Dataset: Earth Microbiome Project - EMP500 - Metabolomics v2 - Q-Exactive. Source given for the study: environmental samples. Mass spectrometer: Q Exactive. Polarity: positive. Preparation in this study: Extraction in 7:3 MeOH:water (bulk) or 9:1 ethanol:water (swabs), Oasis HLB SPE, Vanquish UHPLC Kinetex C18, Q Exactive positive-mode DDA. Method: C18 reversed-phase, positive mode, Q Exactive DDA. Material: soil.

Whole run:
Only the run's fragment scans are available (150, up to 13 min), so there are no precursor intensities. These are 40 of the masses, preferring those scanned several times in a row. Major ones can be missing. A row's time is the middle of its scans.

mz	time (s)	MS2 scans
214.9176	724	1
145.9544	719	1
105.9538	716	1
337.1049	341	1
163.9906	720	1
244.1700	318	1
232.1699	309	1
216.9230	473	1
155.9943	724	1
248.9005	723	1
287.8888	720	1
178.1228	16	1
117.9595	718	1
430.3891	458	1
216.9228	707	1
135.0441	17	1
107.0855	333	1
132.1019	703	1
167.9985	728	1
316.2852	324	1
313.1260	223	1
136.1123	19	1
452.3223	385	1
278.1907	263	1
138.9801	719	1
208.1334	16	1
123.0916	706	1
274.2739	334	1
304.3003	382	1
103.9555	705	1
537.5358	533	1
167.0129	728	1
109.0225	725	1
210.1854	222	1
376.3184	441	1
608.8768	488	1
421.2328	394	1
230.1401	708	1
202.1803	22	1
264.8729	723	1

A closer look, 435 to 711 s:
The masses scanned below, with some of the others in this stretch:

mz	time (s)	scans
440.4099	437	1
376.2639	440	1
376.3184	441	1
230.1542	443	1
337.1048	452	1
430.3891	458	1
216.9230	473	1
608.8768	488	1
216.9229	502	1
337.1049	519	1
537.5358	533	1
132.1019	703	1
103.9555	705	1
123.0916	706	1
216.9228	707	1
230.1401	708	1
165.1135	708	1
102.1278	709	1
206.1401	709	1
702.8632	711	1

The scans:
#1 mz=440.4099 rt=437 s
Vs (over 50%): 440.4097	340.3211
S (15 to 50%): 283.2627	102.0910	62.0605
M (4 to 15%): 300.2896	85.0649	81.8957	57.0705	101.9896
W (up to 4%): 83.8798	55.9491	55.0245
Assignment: Assigned product ions: 340.3211 C21H42NO2+, 300.2896 C18H38NO2+, 283.2627 C18H35O2+, 102.0910 C5H12NO+, 85.0649 C5H9O+, 62.0605 C2H8NO+. Ion C27H54NO3+, likely [M+H]+ of C27H53NO3; structure open. Likely class: Fatty Acyls.
Ranked candidates for C27H53NO3 [M+H]+: CCCCCCCCCCCCCCCC(=O)OCCN1C(C)(C)CC(O)CC1(C)C (in silico) 0.20; not listed 0.80

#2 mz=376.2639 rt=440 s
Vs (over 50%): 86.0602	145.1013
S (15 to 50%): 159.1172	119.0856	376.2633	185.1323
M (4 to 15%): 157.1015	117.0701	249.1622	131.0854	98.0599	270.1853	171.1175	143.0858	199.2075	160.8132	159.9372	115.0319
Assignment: Peaks explained: 185.1323 C14H17+, 159.1172 C12H15+, 157.1015 C12H13+, 145.1013 C11H13+, 119.0856 C9H11+, 86.0602 C4H8NO+. Best ion formula, uncertain: C26H34NO+.

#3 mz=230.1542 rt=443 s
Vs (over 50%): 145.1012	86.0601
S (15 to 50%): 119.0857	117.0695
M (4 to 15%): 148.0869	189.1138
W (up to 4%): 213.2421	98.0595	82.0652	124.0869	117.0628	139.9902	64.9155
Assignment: Composition C15H20NO+; not identified further.

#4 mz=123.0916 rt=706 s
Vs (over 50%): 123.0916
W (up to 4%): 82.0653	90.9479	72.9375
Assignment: Composition C7H11N2+; not identified further.

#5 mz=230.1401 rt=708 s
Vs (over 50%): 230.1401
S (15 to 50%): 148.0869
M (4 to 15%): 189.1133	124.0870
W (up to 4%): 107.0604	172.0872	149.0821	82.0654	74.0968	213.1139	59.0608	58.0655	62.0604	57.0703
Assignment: Assigned ions: 189.1133 C10H13N4+, 148.0869 C8H10N3+, 124.0870 C6H10N3+, 107.0604 C6H7N2+. Composition C12H16N5+; not identified further. Likely class: Diazines.

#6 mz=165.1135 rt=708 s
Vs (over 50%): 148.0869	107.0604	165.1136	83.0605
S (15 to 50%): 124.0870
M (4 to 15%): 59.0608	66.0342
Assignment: Composition C8H13N4+; not identified further.

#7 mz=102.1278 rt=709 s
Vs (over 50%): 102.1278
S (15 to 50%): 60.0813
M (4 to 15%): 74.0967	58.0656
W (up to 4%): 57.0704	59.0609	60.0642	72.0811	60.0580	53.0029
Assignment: Fragment formulas: 74.0967 C4H12N+, 60.0813 C3H10N+, 58.0656 C3H8N+, 57.0704 C4H9+. Composition C6H16N+; not identified further. Likely class: Organonitrogen compounds.

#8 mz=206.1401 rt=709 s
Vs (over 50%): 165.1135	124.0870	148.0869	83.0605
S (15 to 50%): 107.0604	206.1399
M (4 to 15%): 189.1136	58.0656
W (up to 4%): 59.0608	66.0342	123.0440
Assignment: Composition C10H16N5+; not identified further.

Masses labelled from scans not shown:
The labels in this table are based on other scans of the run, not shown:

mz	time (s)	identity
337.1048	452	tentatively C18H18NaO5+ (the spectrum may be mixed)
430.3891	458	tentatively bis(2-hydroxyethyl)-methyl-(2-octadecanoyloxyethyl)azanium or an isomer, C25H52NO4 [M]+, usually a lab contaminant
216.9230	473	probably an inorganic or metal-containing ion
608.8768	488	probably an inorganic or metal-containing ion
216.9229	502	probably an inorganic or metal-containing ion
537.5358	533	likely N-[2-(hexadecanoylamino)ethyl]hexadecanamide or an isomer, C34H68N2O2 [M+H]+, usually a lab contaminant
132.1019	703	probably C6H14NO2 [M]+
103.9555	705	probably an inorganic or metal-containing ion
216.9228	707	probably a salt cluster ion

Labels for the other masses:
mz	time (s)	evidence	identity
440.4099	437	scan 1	probably C27H53NO3 [M+H]+
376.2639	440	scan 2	tentatively C26H34NO+
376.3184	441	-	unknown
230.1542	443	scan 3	C15H20NO+
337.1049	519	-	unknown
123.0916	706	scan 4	C7H11N2+
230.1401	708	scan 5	C12H16N5+
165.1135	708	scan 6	C8H13N4+
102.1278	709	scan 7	C6H16N+
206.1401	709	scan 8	C10H16N5+
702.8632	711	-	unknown